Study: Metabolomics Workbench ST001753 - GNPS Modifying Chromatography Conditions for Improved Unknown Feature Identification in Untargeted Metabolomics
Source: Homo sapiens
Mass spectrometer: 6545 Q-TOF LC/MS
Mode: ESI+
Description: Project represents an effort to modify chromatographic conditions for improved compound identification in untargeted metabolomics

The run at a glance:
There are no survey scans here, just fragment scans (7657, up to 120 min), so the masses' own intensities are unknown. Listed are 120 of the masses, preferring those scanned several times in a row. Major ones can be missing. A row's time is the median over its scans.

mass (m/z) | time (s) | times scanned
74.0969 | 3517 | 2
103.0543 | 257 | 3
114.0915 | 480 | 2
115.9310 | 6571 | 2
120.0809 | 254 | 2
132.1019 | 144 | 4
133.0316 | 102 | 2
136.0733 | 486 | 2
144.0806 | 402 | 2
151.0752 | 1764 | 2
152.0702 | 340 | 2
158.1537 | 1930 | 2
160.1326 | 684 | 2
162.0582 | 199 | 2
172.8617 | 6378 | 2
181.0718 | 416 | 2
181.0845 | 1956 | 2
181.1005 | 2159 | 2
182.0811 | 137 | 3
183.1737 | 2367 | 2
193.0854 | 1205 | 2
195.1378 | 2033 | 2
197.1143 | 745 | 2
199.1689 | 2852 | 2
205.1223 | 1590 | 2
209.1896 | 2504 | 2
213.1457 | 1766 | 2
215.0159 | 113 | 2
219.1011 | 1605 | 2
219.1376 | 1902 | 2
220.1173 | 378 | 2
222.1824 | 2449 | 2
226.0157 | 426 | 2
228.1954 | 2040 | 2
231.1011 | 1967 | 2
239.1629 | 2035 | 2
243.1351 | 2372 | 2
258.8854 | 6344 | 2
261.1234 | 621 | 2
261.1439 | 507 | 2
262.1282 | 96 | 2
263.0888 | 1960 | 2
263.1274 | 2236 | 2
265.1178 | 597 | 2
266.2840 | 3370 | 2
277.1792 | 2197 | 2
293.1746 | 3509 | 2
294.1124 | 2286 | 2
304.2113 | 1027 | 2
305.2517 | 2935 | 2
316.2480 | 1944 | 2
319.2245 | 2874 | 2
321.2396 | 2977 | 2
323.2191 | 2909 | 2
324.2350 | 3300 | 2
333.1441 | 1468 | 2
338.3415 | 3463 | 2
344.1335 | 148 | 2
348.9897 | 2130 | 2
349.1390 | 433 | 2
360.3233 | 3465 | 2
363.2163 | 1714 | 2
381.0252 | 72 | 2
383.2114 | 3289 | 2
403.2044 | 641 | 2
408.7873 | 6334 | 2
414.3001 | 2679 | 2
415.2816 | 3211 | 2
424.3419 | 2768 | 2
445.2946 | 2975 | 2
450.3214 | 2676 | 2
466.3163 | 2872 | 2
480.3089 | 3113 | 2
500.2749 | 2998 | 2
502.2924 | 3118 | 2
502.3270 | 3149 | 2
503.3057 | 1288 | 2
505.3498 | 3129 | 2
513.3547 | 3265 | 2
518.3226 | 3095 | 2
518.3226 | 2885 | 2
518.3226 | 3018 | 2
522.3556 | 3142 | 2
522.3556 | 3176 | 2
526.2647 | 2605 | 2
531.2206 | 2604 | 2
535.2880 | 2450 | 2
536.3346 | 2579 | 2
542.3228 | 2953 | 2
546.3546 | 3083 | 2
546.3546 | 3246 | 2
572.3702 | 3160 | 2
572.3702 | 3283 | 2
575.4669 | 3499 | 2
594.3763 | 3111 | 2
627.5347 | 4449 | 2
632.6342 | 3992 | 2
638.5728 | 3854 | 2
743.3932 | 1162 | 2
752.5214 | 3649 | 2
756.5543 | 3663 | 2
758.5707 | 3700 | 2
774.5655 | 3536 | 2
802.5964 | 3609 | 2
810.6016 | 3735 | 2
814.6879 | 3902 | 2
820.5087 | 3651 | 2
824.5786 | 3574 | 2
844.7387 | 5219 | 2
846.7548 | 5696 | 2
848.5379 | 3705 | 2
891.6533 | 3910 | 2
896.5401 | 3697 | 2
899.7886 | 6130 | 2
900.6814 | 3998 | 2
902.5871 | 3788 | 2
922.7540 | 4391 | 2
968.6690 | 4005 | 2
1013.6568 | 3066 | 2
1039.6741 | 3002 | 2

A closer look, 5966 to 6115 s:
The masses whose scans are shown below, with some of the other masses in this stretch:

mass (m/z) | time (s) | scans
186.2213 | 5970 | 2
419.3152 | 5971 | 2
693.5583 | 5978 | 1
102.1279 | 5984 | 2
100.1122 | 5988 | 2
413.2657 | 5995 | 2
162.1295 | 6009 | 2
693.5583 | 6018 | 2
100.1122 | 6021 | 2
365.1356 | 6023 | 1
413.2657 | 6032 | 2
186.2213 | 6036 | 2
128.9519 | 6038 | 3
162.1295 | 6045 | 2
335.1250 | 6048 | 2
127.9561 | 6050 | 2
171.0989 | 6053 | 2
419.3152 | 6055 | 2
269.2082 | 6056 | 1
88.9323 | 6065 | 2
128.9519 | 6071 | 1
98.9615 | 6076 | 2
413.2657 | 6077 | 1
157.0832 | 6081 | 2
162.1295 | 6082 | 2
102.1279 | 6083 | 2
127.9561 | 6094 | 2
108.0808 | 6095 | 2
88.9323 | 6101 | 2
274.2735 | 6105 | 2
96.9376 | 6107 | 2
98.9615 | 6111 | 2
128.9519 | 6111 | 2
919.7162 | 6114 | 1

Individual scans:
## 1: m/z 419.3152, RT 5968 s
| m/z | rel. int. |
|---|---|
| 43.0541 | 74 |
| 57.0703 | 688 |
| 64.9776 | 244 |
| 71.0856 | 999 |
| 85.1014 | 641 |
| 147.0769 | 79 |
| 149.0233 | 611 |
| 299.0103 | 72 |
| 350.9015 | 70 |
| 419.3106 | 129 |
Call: Bis(3,5,5-trimethylhexyl) phthalate, C26H42O4, [M+H]+, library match (level 2). SMILES CC(CCOC(=O)c1ccccc1C(=O)OCCC(C)CC(C)(C)C)CC(C)(C)C Alternative with the same formula: Diisononyl phthalate (CC(C)CCCCCCOC(=O)c1ccccc1C(=O)OCCCCCCC(C)C).
Fragment ions: 43.0541: C3H7+; 57.0703: C4H9+; 71.0856: C5H11+; 85.1014: C6H13+; 149.0233: C8H5O3+; 419.3106: C26H43O4+ precursor

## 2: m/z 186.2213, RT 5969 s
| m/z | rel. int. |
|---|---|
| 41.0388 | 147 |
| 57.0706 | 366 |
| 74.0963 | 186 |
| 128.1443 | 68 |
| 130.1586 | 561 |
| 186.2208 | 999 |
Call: The ion is C12H28N+. Confidence 1.00.
Fragment ions: 41.0388: C3H5+; 57.0706: C4H9+; 74.0963: C4H12N+; 130.1586: C8H20N+ (loss of C4H8); 186.2208: C12H28N+ precursor

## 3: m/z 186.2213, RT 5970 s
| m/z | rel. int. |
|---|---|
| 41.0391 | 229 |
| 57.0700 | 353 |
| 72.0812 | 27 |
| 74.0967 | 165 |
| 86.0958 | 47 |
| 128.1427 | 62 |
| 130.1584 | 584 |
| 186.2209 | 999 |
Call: Level 2: Tributylamine | C12H27N | [M+H]+ | CCCCN(CCCC)CCCC.
Fragment ions: 57.0700: C4H9+ (piece *CCCC); 72.0812: C4H10N+; 74.0967: C4H12N+; 86.0958: C5H12N+; 128.1427: C8H18N+ (piece *N(CCCC)CCCC); 130.1584: C8H20N+ (piece *N(CCCC)CCCC); 186.2209: C12H28N+ precursor

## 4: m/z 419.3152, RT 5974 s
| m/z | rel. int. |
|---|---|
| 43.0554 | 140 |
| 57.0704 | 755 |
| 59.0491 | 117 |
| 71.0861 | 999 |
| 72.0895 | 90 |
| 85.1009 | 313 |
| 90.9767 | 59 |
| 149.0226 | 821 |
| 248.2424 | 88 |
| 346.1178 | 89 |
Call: [M+H]+, C26H42O4, CC(CCOC(=O)c1ccccc1C(=O)OCCC(C)CC(C)(C)C)CC(C)(C)C, Bis(3,5,5-trimethylhexyl) phthalate [level 2] Alternative with the same formula: Diisononyl phthalate (CC(C)CCCCCCOC(=O)c1ccccc1C(=O)OCCCCCCC(C)C).
Fragment ions: 57.0704: C4H9+; 71.0861: C5H11+; 85.1009: C6H13+; 149.0226: C8H5O3+

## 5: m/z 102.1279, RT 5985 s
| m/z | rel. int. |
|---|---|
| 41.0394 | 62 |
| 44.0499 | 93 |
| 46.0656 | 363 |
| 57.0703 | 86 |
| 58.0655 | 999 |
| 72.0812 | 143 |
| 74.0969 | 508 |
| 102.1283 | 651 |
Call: The ion is C6H16N+. Confidence 1.00. Likely class: Organonitrogen compounds.
Fragment ions: 41.0394: C3H5+; 44.0499: C2H6N+ (loss of C4H10); 46.0656: C2H8N+ (loss of C4H8); 57.0703: C4H9+ (loss of C2H7N); 58.0655: C3H8N+ (loss of C3H8); 72.0812: C4H10N+ (loss of C2H6); 74.0969: C4H12N+ (loss of C2H4); 102.1283: C6H16N+ precursor

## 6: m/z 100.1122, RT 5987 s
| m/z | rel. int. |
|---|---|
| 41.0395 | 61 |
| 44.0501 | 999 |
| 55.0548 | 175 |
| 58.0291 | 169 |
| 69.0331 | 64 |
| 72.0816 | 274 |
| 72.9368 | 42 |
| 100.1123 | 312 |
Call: C6H14N+; most likely C6H13N as [M+H]+. No structure assigned. Confidence 0.97.
Chance of each structure for C6H13N [M+H]+: 13% CC1CCCCN1; 6% Cyclohexylamine, NC1CCCCC1; 3% 2,5-dimethylpyrrolidine, CC1CCC(C)N1; 78% not listed
Fragment ions: 41.0395: C3H5+ (loss of C3H9N); 44.0501: C2H6N+ (loss of C4H8); 55.0548: C4H7+ (loss of C2H7N); 72.0816: C4H10N+ (loss of C2H4); 100.1123: C6H14N+ precursor

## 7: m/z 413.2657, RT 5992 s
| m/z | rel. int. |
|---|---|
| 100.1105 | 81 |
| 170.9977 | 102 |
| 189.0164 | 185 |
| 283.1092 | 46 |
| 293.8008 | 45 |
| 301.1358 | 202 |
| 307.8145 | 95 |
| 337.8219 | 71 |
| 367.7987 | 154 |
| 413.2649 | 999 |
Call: Ion formula probably C24H38NaO4+.

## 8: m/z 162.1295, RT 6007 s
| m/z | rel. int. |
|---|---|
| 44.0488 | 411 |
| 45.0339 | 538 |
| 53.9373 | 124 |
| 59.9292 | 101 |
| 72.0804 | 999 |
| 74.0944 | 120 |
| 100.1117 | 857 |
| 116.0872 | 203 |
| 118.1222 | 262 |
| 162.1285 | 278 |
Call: Losses from the precursor: C2H6O to 116.0872. Low-mass fragments fit 100.1117 C6H14N+, 72.0804 C4H10N+, 44.0488 C2H6N+. No formula scored well. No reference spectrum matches.

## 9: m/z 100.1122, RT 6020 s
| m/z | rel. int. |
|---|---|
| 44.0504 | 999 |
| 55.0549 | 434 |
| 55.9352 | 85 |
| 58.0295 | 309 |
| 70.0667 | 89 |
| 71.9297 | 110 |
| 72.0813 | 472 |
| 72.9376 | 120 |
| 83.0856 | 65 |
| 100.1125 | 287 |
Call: Ion formula probably C6H14N+. The call may need more than this one scan.

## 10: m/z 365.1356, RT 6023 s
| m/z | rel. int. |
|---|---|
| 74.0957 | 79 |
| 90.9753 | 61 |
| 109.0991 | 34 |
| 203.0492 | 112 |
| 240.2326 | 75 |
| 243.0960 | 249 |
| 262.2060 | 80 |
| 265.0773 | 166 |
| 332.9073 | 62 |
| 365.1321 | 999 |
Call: Low-mass fragments fit 74.0957 C4H12N+. No formula scored well. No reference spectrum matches.

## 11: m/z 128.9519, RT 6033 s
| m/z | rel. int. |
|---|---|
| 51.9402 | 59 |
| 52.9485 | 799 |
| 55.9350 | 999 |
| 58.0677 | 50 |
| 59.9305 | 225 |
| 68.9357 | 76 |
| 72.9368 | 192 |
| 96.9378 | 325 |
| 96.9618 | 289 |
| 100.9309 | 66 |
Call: Reads as inorganic or metal-containing ion. Confidence 0.80.

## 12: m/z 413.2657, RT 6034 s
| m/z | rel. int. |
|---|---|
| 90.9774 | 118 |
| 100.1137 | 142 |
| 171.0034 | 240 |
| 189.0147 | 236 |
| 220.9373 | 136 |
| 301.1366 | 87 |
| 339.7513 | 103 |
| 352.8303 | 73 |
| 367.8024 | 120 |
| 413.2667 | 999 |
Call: Ion formula probably C24H38NaO4+.

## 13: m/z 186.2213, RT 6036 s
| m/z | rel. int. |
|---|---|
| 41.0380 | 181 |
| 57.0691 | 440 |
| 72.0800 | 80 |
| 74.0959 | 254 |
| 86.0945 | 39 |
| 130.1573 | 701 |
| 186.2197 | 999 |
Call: Low-mass fragments fit 74.0959 C4H12N+, 72.0800 C4H10N+, 57.0691 C4H9+. No formula scored well. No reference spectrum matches.

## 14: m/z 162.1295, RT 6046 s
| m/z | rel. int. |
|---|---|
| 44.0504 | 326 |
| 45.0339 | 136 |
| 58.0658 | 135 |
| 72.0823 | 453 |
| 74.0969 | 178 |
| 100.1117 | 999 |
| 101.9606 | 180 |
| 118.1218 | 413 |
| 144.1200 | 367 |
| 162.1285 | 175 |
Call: Low-mass fragments fit 100.1117 C6H14N+, 58.0658 C3H8N+. No formula scored well. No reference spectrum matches.

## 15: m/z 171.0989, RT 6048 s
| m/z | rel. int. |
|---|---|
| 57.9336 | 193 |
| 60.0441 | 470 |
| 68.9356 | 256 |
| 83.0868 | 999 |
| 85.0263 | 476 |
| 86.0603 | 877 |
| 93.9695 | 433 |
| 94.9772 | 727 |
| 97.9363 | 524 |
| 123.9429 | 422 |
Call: No formula scored well. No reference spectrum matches.

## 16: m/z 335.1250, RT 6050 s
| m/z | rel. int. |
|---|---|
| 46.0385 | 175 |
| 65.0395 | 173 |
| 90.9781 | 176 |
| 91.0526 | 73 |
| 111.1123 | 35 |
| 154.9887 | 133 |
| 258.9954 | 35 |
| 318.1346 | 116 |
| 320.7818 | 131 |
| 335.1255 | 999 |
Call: [M+Na]+ of C19H20O4; a weak lead is Benzyl butyl phthalate, CCCCOC(=O)c1ccccc1C(=O)OCc1ccccc1 or something close to it.

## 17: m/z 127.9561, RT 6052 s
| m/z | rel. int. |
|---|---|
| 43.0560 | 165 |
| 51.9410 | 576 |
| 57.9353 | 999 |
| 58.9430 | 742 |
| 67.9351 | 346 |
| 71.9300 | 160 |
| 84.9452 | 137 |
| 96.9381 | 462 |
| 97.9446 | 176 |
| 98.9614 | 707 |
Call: Reads as inorganic or metal-containing ion. Confidence 0.80.

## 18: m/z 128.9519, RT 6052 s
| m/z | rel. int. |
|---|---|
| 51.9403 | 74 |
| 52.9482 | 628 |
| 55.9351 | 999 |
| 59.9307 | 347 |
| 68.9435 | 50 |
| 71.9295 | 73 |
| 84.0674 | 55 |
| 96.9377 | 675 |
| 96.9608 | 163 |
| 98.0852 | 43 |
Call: Reads as inorganic or metal-containing ion. Confidence 0.80.

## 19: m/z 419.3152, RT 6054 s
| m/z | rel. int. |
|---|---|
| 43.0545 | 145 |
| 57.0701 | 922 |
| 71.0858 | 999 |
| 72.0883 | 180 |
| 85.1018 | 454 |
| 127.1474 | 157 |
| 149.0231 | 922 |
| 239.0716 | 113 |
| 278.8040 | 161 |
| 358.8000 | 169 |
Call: [M+H]+ of C26H42O4; a weak lead is Diisononyl phthalate, CC(C)CCCCCCOC(=O)c1ccccc1C(=O)OCCCCCCC(C)C or something close to it. Confidence 0.68. Likely class: Benzene and substituted derivatives.
Chance of each structure for C26H42O4 [M+H]+: 18% Diisononyl phthalate, CC(C)CCCCCCOC(=O)c1ccccc1C(=O)OCCCCCCC(C)C; 9% Bis(3,5,5-trimethylhexyl) phthalate, CC(CCOC(=O)c1ccccc1C(=O)OCCC(C)CC(C)(C)C)CC(C)(C)C; 6% CC(C)CCCCCCCOC(=O)c1ccccc1C(=O)OCCCCCC(C)C; 3% Dinonyl phthalate, CCCCCCCCCOC(=O)c1ccccc1C(=O)OCCCCCCCCC; 3% bis(2,6-dimethylheptyl) benzene-1,2-dicarboxylate, CC(C)CCCC(C)COC(=O)c1ccccc1C(=O)OCC(C)CCCC(C)C; 61% not listed
Fragment ions: 43.0545: C3H7+; 57.0701: C4H9+; 71.0858: C5H11+; 85.1018: C6H13+; 127.1474: C9H19+; 149.0231: C8H5O3+

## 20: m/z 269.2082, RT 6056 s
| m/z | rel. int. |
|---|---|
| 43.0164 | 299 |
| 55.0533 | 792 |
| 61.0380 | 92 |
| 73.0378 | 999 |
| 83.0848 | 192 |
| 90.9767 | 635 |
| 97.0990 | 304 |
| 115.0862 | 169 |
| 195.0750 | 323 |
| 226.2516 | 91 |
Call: Low-mass fragments fit 55.0533 C4H7+. No formula scored well. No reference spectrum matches.

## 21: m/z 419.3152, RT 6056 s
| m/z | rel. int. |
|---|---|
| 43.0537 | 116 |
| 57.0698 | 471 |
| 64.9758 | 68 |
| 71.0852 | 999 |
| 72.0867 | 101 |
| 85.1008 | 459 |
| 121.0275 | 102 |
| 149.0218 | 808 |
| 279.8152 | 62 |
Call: [M+H]+ of C26H42O4; a weak lead is Diisononyl phthalate, CC(C)CCCCCCOC(=O)c1ccccc1C(=O)OCCCCCCC(C)C or something close to it. Confidence 0.65. Likely class: Benzene and substituted derivatives. A better scan would help confirm this.
Chance of each structure for C26H42O4 [M+H]+: 34% Diisononyl phthalate, CC(C)CCCCCCOC(=O)c1ccccc1C(=O)OCCCCCCC(C)C; 8% Bis(3,5,5-trimethylhexyl) phthalate, CC(CCOC(=O)c1ccccc1C(=O)OCCC(C)CC(C)(C)C)CC(C)(C)C; 6% CC(C)CCCCCCCOC(=O)c1ccccc1C(=O)OCCCCCC(C)C; 3% Dinonyl phthalate, CCCCCCCCCOC(=O)c1ccccc1C(=O)OCCCCCCCCC; 3% bis(2,6-dimethylheptyl) benzene-1,2-dicarboxylate, CC(C)CCCC(C)COC(=O)c1ccccc1C(=O)OCC(C)CCCC(C)C; 46% not listed
Fragment ions: 43.0537: C3H7+; 57.0698: C4H9+; 71.0852: C5H11+; 85.1008: C6H13+; 121.0275: C7H5O2+

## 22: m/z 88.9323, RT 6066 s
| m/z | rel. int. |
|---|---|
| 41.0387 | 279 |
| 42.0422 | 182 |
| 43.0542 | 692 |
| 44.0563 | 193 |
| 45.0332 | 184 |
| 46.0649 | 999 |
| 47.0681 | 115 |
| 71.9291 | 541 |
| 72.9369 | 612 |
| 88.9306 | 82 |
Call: Probably not a sample metabolite as such: iron adduct ion, FeHO2+. Confidence 0.97.

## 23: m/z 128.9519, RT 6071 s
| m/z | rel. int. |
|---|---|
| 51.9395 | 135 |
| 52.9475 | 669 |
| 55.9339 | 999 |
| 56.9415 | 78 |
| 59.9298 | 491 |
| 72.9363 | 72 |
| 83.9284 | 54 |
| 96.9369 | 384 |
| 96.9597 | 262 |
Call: Reads as inorganic or metal-containing ion. Confidence 0.80.

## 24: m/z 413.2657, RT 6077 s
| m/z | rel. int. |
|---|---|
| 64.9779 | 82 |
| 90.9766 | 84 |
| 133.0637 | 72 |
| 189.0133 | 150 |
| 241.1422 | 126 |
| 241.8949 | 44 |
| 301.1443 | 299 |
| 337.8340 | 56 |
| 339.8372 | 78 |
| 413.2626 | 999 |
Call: Ion formula probably C24H38NaO4+.

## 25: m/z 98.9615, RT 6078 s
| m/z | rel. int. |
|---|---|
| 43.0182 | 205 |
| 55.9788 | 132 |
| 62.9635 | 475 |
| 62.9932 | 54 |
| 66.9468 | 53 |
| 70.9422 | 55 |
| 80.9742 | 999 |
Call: Reads as inorganic or metal-containing ion. Confidence 0.80.

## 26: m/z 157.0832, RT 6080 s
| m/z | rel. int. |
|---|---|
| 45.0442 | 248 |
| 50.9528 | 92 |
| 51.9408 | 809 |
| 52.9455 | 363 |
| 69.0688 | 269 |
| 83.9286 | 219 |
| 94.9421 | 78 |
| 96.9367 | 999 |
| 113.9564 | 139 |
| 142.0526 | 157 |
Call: Reads as inorganic or metal-containing ion. Confidence 0.80.

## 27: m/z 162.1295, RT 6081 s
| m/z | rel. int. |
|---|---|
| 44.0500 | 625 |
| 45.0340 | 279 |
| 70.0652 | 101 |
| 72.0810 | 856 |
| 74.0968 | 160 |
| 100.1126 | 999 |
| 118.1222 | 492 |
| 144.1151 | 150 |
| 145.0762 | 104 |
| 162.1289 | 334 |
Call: Low-mass fragments fit 74.0968 C4H12N+, 72.0810 C4H10N+, 70.0652 C4H8N+, 44.0500 C2H6N+. No formula scored well. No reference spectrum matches.

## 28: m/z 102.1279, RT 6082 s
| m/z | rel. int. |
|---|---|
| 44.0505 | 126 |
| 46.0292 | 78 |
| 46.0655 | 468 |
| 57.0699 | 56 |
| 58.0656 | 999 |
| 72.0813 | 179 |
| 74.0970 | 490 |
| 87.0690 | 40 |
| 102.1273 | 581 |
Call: [M+H]+ of C6H15N; a weak lead is Triethylamine, CCN(CC)CC or something close to it. Confidence 0.50. Likely class: Organonitrogen compounds.
Chance of each structure for C6H15N [M+H]+: 48% Triethylamine, CCN(CC)CC; 52% not listed
Fragment ions: 46.0655: C2H8N+ (loss of C4H8); 57.0699: C4H9+ (loss of C2H7N); 58.0656: C3H8N+ (loss of C3H8); 72.0813: C4H10N+ (loss of C2H6); 74.0970: C4H12N+ (loss of C2H4); 102.1273: C6H16N+ precursor

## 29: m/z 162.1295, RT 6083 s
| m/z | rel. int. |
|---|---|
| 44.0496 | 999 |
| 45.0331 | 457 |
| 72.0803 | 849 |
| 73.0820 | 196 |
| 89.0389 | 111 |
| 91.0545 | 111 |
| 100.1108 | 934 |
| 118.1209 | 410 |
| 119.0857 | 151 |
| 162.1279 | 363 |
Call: Low-mass fragments fit 119.0857 C9H11+, 91.0545 C7H7+, 89.0389 C7H5+, 72.0803 C4H10N+, 44.0496 C2H6N+. No formula scored well. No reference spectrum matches.

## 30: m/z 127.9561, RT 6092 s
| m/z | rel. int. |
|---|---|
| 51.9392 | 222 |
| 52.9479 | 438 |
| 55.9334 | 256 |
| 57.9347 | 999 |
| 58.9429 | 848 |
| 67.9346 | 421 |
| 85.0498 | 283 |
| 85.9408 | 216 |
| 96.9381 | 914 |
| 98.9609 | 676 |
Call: Reads as inorganic or metal-containing ion. Confidence 0.80.

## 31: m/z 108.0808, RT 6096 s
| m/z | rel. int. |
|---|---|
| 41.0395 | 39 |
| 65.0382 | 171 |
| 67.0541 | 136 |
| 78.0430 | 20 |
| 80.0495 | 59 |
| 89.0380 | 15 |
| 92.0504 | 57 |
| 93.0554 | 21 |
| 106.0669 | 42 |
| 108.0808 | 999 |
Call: Ion formula probably C7H10N+. The call may need more than this one scan. Confidence 0.84.
Fragment ions: 65.0382: C5H5+ (loss of C2H5N); 67.0541: C5H7+ (loss of C2H3N); 80.0495: C5H6N+ (loss of C2H4); 108.0808: C7H10N+ precursor

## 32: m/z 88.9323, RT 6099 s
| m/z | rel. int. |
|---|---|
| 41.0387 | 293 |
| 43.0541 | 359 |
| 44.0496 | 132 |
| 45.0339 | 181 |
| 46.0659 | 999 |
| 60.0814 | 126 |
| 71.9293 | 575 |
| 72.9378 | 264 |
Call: Probably not a sample metabolite as such: iron adduct ion, FeHO2+. Confidence 0.97.

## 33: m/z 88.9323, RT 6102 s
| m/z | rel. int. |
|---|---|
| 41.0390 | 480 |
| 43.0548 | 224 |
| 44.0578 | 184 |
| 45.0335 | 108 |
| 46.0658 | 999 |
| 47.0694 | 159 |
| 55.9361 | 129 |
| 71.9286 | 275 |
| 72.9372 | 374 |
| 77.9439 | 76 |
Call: Probably not a sample metabolite as such: iron adduct ion, FeHO2+. Confidence 0.97.

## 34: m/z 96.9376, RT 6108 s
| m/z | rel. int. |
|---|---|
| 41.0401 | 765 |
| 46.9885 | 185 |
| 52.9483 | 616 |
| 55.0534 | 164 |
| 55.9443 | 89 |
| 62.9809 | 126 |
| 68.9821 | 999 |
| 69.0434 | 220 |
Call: Losses from the precursor: CO2 to 52.9483. No formula scored well. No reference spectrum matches.

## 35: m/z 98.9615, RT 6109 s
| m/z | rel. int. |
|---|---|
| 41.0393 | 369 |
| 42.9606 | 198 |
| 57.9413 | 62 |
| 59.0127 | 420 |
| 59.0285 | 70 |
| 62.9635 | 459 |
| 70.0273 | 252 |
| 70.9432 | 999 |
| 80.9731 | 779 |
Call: Reads as inorganic or metal-containing ion. Confidence 0.80.

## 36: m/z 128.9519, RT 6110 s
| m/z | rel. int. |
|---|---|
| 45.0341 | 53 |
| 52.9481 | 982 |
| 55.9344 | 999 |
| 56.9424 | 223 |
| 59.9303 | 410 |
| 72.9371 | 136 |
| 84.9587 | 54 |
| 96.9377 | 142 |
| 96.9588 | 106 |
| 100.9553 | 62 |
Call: Reads as inorganic or metal-containing ion. Confidence 0.80.

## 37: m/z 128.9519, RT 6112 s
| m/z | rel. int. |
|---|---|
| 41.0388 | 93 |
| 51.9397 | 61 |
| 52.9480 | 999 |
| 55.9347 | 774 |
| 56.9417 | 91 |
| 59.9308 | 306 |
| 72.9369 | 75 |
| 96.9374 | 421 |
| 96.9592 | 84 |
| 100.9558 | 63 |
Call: Reads as inorganic or metal-containing ion. Confidence 0.80.

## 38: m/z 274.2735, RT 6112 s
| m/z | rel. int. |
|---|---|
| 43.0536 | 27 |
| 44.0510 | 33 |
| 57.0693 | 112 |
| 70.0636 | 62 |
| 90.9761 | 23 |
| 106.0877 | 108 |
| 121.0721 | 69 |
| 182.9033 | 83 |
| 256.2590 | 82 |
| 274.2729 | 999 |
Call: The ion is C16H36NO2+.

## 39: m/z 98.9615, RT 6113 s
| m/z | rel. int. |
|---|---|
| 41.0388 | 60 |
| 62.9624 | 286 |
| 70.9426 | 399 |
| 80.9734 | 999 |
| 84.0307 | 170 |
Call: Reads as inorganic or metal-containing ion. Confidence 0.80.

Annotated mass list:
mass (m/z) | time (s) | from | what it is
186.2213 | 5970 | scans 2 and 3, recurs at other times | putatively Tributylamine, C12H27N [M+H]+, usually a lab contaminant (perhaps background, or a peak's tail)
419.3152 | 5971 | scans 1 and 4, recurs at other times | putatively Bis(3,5,5-trimethylhexyl) phthalate or an isomer, C26H42O4 [M+H]+, usually a lab contaminant (perhaps background, or a peak's tail)
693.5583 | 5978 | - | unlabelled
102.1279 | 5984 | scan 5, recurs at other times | C6H16N+ (perhaps background, or a peak's tail)
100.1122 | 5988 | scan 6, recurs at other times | probably C6H13N [M+H]+ (perhaps background, or a peak's tail)
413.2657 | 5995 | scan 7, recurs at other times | tentatively C24H38NaO4+ (perhaps background, or a peak's tail)
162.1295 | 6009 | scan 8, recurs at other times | unlabelled (perhaps background, or a peak's tail)
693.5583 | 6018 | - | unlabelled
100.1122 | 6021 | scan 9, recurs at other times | tentatively C6H14N+ (perhaps background, or a peak's tail)
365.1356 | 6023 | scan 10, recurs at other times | unlabelled (perhaps background, or a peak's tail)
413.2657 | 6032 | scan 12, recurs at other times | tentatively C24H38NaO4+ (perhaps background, or a peak's tail)
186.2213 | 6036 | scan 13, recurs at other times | unlabelled (perhaps background, or a peak's tail)
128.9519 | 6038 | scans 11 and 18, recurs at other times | probably an inorganic or metal-containing ion (perhaps background, or a peak's tail)
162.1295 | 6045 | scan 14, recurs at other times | unlabelled (perhaps background, or a peak's tail)
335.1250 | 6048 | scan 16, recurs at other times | tentatively Benzyl butyl phthalate or an isomer, C19H20O4 [M+Na]+, usually a lab contaminant (perhaps background, or a peak's tail)
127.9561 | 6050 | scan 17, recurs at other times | probably an inorganic or metal-containing ion (perhaps background, or a peak's tail)
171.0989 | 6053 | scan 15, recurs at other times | unlabelled (perhaps background, or a peak's tail)
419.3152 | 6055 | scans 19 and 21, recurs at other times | tentatively Diisononyl phthalate or an isomer, C26H42O4 [M+H]+, usually a lab contaminant (perhaps background, or a peak's tail)
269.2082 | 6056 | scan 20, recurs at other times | unlabelled (perhaps background, or a peak's tail)
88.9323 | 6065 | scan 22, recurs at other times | probably an iron adduct ion (perhaps background, or a peak's tail)
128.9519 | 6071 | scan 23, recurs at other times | probably an inorganic or metal-containing ion (perhaps background, or a peak's tail)
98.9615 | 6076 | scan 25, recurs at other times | probably an inorganic or metal-containing ion (perhaps background, or a peak's tail)
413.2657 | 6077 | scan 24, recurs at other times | tentatively C24H38NaO4+ (perhaps background, or a peak's tail)
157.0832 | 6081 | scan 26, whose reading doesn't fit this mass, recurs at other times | unlabelled (perhaps background, or a peak's tail)
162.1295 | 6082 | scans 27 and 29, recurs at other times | unlabelled (perhaps background, or a peak's tail)
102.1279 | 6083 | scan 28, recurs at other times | tentatively Triethylamine or an isomer, C6H15N [M+H]+, usually a lab contaminant (perhaps background, or a peak's tail)
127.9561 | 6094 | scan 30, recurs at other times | probably an inorganic or metal-containing ion (perhaps background, or a peak's tail)
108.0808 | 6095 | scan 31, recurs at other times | tentatively C7H10N+ (perhaps background, or a peak's tail)
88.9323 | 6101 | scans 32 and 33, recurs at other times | probably an iron adduct ion (perhaps background, or a peak's tail)
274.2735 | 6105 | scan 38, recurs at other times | probably C16H36NO2+ (perhaps background, or a peak's tail)
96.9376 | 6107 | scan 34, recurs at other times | unlabelled (perhaps background, or a peak's tail)
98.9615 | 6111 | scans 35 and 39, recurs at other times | probably an inorganic or metal-containing ion (perhaps background, or a peak's tail)
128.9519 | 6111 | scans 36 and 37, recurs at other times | probably an inorganic or metal-containing ion (perhaps background, or a peak's tail)
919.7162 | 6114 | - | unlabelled